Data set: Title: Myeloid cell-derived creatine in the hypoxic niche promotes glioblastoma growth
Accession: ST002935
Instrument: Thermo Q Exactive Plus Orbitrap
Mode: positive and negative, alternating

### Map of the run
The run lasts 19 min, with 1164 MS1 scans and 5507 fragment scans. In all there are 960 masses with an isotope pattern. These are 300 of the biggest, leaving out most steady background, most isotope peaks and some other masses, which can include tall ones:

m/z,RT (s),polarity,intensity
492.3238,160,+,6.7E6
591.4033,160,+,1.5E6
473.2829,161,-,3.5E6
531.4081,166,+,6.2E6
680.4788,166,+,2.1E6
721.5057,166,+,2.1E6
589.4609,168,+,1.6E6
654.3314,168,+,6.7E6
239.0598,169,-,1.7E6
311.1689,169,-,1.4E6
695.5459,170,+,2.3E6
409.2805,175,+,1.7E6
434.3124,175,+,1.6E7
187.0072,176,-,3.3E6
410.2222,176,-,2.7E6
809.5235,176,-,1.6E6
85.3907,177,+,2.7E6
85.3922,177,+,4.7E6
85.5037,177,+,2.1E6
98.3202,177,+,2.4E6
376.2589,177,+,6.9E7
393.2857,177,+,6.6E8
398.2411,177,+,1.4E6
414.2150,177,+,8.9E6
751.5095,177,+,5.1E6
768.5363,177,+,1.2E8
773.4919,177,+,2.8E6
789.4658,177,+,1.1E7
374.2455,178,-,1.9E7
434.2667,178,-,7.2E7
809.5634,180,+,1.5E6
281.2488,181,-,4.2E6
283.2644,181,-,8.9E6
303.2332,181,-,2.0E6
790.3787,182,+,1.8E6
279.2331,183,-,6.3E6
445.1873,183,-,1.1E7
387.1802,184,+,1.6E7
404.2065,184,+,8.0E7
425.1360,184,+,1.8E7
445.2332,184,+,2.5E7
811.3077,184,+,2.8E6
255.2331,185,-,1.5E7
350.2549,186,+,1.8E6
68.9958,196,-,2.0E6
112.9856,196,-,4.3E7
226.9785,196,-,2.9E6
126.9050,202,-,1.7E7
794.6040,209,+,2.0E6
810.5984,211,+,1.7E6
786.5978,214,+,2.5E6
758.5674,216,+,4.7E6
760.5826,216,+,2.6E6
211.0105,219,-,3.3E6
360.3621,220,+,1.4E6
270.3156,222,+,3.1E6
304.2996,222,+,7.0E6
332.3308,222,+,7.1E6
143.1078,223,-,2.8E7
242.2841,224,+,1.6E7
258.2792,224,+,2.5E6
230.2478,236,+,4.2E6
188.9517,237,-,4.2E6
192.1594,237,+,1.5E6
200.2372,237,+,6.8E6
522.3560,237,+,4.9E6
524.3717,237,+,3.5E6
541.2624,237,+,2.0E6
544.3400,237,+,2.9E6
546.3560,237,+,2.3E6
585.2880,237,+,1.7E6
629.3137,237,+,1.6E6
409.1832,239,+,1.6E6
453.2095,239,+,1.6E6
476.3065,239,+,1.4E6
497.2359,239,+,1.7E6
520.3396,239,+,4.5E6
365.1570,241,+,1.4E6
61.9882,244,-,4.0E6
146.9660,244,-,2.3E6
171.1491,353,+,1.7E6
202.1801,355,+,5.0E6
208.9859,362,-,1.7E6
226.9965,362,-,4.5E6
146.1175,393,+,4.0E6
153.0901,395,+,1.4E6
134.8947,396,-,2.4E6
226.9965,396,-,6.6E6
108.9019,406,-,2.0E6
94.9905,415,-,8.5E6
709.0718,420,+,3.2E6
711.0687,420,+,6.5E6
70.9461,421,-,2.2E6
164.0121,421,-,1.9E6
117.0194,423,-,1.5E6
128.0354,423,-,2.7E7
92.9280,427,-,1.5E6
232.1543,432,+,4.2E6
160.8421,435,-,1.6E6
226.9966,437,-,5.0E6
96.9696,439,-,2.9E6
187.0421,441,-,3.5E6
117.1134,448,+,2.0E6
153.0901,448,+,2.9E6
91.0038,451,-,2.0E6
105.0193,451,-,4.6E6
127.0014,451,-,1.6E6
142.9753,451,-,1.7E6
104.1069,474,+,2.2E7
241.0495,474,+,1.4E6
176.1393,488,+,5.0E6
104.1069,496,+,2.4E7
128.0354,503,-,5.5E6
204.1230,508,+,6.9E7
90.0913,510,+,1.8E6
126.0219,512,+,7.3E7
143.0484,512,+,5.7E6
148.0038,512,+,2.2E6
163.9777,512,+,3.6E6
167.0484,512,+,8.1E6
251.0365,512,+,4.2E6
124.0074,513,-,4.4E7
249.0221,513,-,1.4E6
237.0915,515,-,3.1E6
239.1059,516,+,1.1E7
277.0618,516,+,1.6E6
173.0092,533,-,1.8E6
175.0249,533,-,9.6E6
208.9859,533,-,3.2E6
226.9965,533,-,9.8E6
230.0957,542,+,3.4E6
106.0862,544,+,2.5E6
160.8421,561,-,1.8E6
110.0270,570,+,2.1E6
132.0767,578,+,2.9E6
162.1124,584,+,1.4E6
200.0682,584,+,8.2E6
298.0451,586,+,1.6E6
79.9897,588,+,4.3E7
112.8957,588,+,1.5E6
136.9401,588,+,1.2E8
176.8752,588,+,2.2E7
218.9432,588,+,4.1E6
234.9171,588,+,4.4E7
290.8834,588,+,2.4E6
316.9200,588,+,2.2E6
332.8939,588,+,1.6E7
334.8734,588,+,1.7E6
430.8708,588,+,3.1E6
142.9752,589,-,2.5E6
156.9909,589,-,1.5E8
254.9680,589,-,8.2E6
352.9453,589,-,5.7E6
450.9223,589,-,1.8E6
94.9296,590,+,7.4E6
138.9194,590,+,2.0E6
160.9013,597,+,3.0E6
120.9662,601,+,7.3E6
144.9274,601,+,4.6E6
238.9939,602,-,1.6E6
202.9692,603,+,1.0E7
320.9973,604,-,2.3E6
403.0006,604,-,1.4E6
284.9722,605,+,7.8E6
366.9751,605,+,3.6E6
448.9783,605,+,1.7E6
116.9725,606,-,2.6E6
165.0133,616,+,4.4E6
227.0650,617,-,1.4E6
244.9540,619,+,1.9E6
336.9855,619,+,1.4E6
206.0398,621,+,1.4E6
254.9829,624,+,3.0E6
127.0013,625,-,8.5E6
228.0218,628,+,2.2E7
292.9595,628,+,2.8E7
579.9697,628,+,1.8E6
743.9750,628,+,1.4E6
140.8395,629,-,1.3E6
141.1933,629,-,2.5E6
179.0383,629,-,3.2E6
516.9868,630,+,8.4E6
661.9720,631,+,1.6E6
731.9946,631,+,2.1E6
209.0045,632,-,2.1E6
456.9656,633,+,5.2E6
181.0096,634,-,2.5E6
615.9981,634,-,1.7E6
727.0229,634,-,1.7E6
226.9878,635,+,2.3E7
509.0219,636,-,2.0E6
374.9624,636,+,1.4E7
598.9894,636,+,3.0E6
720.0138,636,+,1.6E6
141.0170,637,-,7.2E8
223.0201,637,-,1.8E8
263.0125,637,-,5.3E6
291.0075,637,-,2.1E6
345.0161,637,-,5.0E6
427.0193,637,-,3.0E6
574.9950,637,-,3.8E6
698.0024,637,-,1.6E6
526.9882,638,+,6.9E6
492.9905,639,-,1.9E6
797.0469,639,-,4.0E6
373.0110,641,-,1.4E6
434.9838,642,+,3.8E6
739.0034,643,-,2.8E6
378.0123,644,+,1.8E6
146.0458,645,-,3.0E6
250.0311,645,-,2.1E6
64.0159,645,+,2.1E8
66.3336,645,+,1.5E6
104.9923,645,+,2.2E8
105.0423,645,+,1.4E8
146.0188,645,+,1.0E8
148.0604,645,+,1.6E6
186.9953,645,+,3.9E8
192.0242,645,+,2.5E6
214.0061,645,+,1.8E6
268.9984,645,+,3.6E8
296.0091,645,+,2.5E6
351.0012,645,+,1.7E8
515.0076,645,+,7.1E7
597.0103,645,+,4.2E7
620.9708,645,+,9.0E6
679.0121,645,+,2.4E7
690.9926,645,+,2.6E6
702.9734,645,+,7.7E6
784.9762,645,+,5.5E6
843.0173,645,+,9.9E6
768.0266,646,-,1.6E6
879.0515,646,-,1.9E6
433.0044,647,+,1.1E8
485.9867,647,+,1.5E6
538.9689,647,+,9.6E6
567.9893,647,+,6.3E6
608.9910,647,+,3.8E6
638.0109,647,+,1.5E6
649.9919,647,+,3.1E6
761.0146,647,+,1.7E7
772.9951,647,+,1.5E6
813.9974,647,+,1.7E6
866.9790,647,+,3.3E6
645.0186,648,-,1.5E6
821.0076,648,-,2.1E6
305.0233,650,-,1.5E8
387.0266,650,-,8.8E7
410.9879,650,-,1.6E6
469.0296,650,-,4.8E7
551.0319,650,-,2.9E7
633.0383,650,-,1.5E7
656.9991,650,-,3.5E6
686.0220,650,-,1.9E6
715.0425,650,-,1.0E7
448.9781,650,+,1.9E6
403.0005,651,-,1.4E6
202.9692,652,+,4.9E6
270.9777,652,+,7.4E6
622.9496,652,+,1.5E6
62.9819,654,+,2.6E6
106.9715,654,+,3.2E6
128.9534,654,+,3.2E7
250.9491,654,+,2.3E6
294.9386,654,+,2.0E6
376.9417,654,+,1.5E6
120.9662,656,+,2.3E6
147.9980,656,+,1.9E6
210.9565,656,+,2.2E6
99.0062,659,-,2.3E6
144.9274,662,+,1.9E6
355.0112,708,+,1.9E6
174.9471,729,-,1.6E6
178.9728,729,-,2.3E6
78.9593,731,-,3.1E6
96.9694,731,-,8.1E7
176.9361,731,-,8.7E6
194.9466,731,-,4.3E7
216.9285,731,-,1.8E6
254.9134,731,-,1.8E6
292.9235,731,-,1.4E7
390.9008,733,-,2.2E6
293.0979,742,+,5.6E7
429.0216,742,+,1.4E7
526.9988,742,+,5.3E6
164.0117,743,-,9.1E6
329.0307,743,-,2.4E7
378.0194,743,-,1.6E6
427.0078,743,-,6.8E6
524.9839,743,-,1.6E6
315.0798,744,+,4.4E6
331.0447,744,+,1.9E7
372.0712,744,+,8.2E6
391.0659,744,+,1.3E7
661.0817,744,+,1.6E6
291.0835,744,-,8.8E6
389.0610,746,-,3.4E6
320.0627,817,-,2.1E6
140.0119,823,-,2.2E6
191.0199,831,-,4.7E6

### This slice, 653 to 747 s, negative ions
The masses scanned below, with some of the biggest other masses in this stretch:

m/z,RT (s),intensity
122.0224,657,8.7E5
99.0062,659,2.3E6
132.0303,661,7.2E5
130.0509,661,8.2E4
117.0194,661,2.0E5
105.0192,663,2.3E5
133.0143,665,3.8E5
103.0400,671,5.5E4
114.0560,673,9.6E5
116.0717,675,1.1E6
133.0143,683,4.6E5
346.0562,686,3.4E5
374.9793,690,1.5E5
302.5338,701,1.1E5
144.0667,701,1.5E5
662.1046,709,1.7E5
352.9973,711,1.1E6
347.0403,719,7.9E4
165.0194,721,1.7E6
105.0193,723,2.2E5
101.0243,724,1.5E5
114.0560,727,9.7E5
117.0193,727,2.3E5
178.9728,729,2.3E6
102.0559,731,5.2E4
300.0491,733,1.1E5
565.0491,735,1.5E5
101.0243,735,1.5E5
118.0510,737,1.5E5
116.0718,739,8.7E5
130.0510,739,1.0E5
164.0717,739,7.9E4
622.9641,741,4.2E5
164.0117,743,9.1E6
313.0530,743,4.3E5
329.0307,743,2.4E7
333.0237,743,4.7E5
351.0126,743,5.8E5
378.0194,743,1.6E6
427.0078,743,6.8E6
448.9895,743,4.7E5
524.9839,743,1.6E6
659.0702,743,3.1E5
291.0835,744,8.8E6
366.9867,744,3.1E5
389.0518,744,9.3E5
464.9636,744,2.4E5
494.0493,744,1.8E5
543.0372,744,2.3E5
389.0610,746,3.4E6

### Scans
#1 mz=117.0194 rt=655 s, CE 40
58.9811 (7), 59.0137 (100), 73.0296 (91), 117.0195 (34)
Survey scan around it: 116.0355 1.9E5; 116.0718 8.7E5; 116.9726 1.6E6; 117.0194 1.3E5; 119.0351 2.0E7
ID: Assigned product ions: 73.0296 C3H5O2-, 59.0137 C2H3O2-. Likely formula C4H6O4 ([M-H]-, ion C4H5O4-). Confidence 0.91.
Candidates, with the chance of each: 2,5-dioxabicyclo[2.1.0]pentane, C1OC2OC12 as [M+HCOO]- (14%); 3-methoxyoxirane-2-carboxylic acid, COC1OC1C(=O)O as [M-H]- (6%); Succinic acid, O=C(O)CCC(=O)O as [M-H]- (6%); 3-hydroxyoxetane-3-carboxylic acid, O=C(O)C1(O)COC1 as [M-H]- (4%); not listed (70%)

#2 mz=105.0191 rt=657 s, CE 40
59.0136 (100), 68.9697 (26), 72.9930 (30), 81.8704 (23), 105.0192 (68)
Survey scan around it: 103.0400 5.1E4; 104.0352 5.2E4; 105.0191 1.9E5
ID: Assigned product ions: 72.9930 C2HO3-, 59.0136 C2H3O2-. The ion is C3H5O4-. Confidence 1.00.

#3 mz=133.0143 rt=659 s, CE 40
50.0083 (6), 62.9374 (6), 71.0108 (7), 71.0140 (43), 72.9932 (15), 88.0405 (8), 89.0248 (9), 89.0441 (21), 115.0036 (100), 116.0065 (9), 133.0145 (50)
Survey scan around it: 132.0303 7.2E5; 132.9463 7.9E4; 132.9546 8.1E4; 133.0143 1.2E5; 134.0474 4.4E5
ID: Fragments: 115.0036 C4H3O4-, 71.0140 C3H3O2-. The ion is C4H5O5-. Confidence 1.00.

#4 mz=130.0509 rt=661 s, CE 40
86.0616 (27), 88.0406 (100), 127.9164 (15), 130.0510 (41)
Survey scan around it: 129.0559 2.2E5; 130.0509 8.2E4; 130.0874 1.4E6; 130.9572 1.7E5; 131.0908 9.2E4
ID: Fragments: 88.0406 C3H6NO2-, 86.0616 C4H8NO-. The ion is C5H8NO3-. Confidence 1.00. Likely class: Carboxylic acids and derivatives.

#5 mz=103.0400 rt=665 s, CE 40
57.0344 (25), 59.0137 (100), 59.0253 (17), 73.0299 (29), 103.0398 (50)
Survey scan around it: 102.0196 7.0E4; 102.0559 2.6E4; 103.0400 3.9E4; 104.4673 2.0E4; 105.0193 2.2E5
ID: Fragments: 73.0299 C3H5O2-, 59.0137 C2H3O2-. The ion is C4H7O3-. Confidence 1.00.

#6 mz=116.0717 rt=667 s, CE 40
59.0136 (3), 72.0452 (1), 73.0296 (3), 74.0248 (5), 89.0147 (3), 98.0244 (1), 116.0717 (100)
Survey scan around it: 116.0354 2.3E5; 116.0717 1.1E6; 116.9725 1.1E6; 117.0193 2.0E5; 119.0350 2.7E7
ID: Assigned product ions: 74.0248 C2H4NO2-, 59.0136 C2H3O2-. The ion is C5H10NO2-. Confidence 1.00.

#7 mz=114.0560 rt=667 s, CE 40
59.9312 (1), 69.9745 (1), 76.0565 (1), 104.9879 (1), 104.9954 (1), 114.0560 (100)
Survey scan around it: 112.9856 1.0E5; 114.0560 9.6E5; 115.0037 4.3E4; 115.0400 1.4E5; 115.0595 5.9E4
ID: Ion formula probably C5H8NO2-.

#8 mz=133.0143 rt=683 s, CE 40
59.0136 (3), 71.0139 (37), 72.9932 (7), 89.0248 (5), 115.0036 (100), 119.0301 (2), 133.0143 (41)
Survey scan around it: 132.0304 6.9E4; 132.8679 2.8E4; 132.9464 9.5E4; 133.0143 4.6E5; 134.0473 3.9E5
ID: Fragment formulas: 115.0036 C4H3O4-, 89.0248 C3H5O3-, 72.9932 C2HO3-, 71.0139 C3H3O2-. The ion is C4H5O5-. Confidence 1.00. Likely class: Hydroxy acids and derivatives.

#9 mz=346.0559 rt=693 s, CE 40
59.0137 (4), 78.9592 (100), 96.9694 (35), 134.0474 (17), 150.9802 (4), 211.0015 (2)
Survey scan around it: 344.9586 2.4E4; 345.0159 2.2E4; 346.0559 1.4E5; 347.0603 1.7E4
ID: Fragments: 211.0015 C5H8O7P-, 150.9802 C3H4O5P-, 134.0474 C5H4N5-, 96.9694 H2O4P-, 78.9592 O3P-. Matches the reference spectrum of adenosine 5'-monophosphate. Formula C10H14N5O7P, ion [M-H]-, structure Nc1ncnc2c1ncn2C1OC(COP(=O)(O)O)C(O)C1O. The spectrum does not separate it from 3'-AMP (Nc1ncnc2c1ncn2C1OC(CO)C(OP(=O)(O)O)C1O).

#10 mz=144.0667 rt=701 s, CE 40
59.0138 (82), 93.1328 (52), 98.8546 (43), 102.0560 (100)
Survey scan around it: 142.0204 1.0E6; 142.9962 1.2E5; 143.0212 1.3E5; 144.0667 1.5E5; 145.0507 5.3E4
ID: Peaks explained: 102.0560 C4H8NO2-, 59.0138 C2H3O2-. Likely formula C6H11NO3 ([M-H]-, ion C6H10NO3-). Confidence 0.93.

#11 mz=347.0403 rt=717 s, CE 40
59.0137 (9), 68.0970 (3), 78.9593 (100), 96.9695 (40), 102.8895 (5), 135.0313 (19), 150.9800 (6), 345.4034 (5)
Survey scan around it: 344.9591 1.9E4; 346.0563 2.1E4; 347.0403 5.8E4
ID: Fragments: 150.9800 C3H4O5P-, 135.0313 C5H3N4O-, 96.9695 H2O4P-, 78.9593 O3P-, 59.0137 C2H3O2-. [M-H]- of C10H13N4O8P: Inosine-5'-monophosphate, O=c1nc[nH]c2c1ncn2C1OC(COP(=O)(O)O)C(O)C1O. Confidence 0.90.
Candidates for C10H13N4O8P [M-H]-, with the chance of each: Inosine-5'-monophosphate, O=c1nc[nH]c2c1ncn2C1OC(COP(=O)(O)O)C(O)C1O (90%); not listed (10%)

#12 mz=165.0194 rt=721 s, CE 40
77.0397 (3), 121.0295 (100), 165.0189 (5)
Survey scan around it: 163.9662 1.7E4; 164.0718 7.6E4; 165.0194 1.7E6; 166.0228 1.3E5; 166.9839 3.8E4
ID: Likely formula C8H6O4 ([M-H]-, ion C8H5O4-). Confidence 0.99.
Candidates for C8H6O4 [M-H]-, with the chance of each: Terephthalic acid, O=C(O)c1ccc(C(=O)O)cc1 (36%); not listed (64%)

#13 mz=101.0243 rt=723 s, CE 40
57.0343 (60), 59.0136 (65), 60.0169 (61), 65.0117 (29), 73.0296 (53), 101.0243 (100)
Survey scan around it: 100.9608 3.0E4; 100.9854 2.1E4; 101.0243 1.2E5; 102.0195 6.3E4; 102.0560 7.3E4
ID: Assigned ions: 73.0296 C3H5O2-, 59.0136 C2H3O2-, 57.0343 C3H5O-. Likely formula C4H6O3 ([M-H]-, ion C4H5O3-). Confidence 0.97.
Candidates for C4H6O3 [M-H]-, with the chance of each: 2-Oxobutyric acid, CCC(=O)C(=O)O (4%); 3-hydroxybut-2-enoic acid, CC(O)=CC(=O)O (4%); Methylmalonic acid semialdehyde, CC(C=O)C(=O)O (4%); not listed (88%)

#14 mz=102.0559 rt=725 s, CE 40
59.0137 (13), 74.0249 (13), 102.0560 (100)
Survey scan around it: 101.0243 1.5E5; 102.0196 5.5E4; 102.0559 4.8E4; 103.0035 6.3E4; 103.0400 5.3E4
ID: Peaks explained: 74.0249 C2H4NO2-, 59.0137 C2H3O2-. Likely formula C4H9NO2 ([M-H]-, ion C4H8NO2-). Confidence 0.97.

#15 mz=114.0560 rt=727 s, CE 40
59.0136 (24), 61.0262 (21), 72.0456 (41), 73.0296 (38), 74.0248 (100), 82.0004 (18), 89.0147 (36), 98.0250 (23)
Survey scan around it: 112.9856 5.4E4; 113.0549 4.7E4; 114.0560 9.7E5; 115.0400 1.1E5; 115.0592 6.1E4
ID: Assigned ions: 74.0248 C2H4NO2-, 72.0456 C3H6NO-. Likely formula C5H9NO2 ([M-H]-, ion C5H8NO2-). Confidence 0.89.
Candidates for C5H9NO2 [M-H]-, with the chance of each: N-Methyldiacetamide, CC(=O)N(C)C(C)=O (6%); 2-(prop-1-en-2-ylamino)acetic acid, C=C(C)NCC(=O)O (6%); N-hydroxy-N-prop-1-en-2-ylacetamide, C=C(C)N(O)C(C)=O (3%); N-(2-oxopropyl)acetamide, CC(=O)CNC(C)=O (3%); not listed (82%)

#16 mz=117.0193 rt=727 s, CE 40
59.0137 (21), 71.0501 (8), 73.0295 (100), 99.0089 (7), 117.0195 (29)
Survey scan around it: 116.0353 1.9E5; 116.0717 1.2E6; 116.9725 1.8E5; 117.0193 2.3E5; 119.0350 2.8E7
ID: Assigned ions: 73.0295 C3H5O2-, 59.0137 C2H3O2-. The ion is C4H5O4-. Confidence 1.00.

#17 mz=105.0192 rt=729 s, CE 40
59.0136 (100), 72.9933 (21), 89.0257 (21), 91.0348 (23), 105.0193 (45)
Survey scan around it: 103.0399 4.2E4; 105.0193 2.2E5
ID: Peaks explained: 72.9933 C2HO3-, 59.0136 C2H3O2-. The ion is C3H5O4-. Confidence 1.00.

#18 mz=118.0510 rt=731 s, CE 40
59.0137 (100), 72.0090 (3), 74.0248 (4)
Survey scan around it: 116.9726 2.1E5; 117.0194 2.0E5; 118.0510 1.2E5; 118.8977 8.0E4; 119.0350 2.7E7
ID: Likely formula C4H9NO3 ([M-H]-, ion C4H8NO3-). Confidence 0.95.
Candidates for C4H9NO3 [M-H]-, with the chance of each: threonine, CC(O)C(N)C(=O)O (44%); N-hydroxy-N-(2-hydroxyethyl)acetamide, CC(=O)N(O)CCO (9%); .gamma.-Amino-.beta.-hydroxybutyric acid, NCC(O)CC(=O)O (8%); N-ethoxy-N-hydroxyacetamide, CCON(O)C(C)=O (8%); N-hydroxy-N-(1-hydroxyethyl)acetamide, CC(=O)N(O)C(C)O (5%); not listed (26%)

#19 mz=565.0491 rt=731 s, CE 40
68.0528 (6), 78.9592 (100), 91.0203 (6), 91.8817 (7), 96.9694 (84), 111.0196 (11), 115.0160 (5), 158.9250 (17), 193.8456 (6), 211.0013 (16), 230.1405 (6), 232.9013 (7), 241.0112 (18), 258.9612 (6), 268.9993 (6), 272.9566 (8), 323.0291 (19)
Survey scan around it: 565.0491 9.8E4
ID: Marker ions: 96.9694 dihydrogen phosphate, 78.9592 metaphosphate. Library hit: Uridine diphosphate glucose; C15H24N2O17P2; [M-H]-; O=c1ccn(C2OC(COP(=O)(O)OP(=O)(O)OC3OC(CO)C(O)C(O)C3O)C(O)C2O)c(=O)[nH]1. Regioisomers cannot be ruled out by MS2.

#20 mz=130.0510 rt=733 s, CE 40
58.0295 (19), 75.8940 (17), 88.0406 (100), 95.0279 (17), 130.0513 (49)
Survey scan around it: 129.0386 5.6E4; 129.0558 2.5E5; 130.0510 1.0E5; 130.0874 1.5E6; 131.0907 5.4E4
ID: Fragment formulas: 88.0406 C3H6NO2-, 58.0295 C2H4NO-. The ion is C5H8NO3-. Confidence 1.00.

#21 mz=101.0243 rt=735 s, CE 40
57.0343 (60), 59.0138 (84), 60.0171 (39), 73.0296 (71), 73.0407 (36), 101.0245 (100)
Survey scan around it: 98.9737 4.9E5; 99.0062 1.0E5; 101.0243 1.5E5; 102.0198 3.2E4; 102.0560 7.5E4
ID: Assigned product ions: 73.0296 C3H5O2-, 59.0138 C2H3O2-, 57.0343 C3H5O-. Likely formula C4H6O3 ([M-H]-, ion C4H5O3-). Confidence 0.97.
Candidates for C4H6O3 [M-H]-, with the chance of each: 2-Oxobutyric acid, CCC(=O)C(=O)O (4%); 3-hydroxybut-2-enoic acid, CC(O)=CC(=O)O (4%); Methylmalonic acid semialdehyde, CC(C=O)C(=O)O (4%); not listed (88%)

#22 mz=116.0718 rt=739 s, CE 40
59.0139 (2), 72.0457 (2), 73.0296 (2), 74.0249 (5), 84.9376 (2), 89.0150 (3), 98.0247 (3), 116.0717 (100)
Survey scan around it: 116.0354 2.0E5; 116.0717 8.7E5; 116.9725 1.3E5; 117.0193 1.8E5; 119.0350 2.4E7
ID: Fragment formulas: 74.0249 C2H4NO2-, 73.0296 C3H5O2-, 72.0457 C3H6NO-, 59.0139 C2H3O2-. The ion is C5H10NO2-. Confidence 1.00. Likely class: Carboxylic acids and derivatives.

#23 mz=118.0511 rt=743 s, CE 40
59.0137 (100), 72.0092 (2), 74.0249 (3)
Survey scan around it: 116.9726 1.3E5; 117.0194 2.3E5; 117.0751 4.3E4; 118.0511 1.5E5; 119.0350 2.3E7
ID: Likely formula C4H9NO3 ([M-H]-, ion C4H8NO3-). Confidence 0.95.
Candidates for C4H9NO3 [M-H]-, with the chance of each: threonine, CC(O)C(N)C(=O)O (44%); N-hydroxy-N-(2-hydroxyethyl)acetamide, CC(=O)N(O)CCO (9%); .gamma.-Amino-.beta.-hydroxybutyric acid, NCC(O)CC(=O)O (8%); N-ethoxy-N-hydroxyacetamide, CCON(O)C(C)=O (8%); N-hydroxy-N-(1-hydroxyethyl)acetamide, CC(=O)N(O)C(C)O (5%); not listed (26%)

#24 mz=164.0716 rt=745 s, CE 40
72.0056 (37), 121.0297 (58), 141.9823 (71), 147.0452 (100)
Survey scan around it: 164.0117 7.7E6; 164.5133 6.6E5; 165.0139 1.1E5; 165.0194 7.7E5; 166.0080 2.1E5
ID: Assigned product ions: 147.0452 C9H7O2-, 121.0297 C7H5O2-. Likely formula C9H11NO2 ([M-H]-, ion C9H10NO2-). Confidence 0.96.
Candidates for C9H11NO2 [M-H]-, with the chance of each: Phenylalanine, NC(Cc1ccccc1)C(=O)O (41%); not listed (59%)

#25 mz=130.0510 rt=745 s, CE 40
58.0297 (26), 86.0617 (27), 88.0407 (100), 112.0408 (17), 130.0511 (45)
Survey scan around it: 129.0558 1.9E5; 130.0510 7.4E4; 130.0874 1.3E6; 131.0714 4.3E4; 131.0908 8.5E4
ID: Fragments: 88.0407 C3H6NO2-, 86.0617 C4H8NO-, 58.0297 C2H4NO-. The ion is C5H8NO3-. Confidence 1.00. Likely class: Carboxylic acids and derivatives.

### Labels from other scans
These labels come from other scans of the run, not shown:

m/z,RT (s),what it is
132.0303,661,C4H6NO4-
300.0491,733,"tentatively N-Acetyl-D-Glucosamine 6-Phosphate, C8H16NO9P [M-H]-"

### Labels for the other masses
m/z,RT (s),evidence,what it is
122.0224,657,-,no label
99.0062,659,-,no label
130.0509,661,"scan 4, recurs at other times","C5H8NO3- (perhaps background, or a peak's tail)"
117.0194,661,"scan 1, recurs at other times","probably C4H6O4 [M-H]- (perhaps background, or a peak's tail)"
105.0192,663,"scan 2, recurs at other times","C3H5O4- (perhaps background, or a peak's tail)"
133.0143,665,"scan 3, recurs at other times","C4H5O5- (perhaps background, or a peak's tail)"
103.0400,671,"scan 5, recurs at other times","C4H7O3- (perhaps background, or a peak's tail)"
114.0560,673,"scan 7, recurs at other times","tentatively C5H8NO2- (perhaps background, or a peak's tail)"
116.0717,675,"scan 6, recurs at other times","C5H10NO2- (perhaps background, or a peak's tail)"
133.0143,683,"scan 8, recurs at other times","C4H5O5- (perhaps background, or a peak's tail)"
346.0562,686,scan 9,"putatively adenosine 5'-monophosphate or an isomer, C10H14N5O7P [M-H]-"
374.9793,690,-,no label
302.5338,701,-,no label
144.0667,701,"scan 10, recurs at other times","probably C6H11NO3 [M-H]- (perhaps background, or a peak's tail)"
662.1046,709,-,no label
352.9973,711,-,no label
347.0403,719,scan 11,"Inosine-5'-monophosphate, C10H13N4O8P [M-H]-"
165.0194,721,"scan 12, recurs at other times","probably C8H6O4 [M-H]- (perhaps background, or a peak's tail)"
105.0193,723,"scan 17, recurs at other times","C3H5O4- (perhaps background, or a peak's tail)"
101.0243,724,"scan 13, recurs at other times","probably C4H6O3 [M-H]- (perhaps background, or a peak's tail)"
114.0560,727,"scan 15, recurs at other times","probably C5H9NO2 [M-H]- (perhaps background, or a peak's tail)"
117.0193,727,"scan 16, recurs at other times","C4H5O4- (perhaps background, or a peak's tail)"
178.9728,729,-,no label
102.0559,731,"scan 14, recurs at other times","probably C4H9NO2 [M-H]- (perhaps background, or a peak's tail)"
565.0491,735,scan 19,"putatively Uridine diphosphate glucose or an isomer, C15H24N2O17P2 [M-H]-"
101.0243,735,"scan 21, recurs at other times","probably C4H6O3 [M-H]- (perhaps background, or a peak's tail)"
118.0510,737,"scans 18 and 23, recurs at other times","probably C4H9NO3 [M-H]- (perhaps background, or a peak's tail)"
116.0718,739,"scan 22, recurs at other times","C5H10NO2- (perhaps background, or a peak's tail)"
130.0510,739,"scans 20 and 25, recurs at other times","C5H8NO3- (perhaps background, or a peak's tail)"
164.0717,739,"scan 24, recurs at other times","probably C9H11NO2 [M-H]- (perhaps background, or a peak's tail)"
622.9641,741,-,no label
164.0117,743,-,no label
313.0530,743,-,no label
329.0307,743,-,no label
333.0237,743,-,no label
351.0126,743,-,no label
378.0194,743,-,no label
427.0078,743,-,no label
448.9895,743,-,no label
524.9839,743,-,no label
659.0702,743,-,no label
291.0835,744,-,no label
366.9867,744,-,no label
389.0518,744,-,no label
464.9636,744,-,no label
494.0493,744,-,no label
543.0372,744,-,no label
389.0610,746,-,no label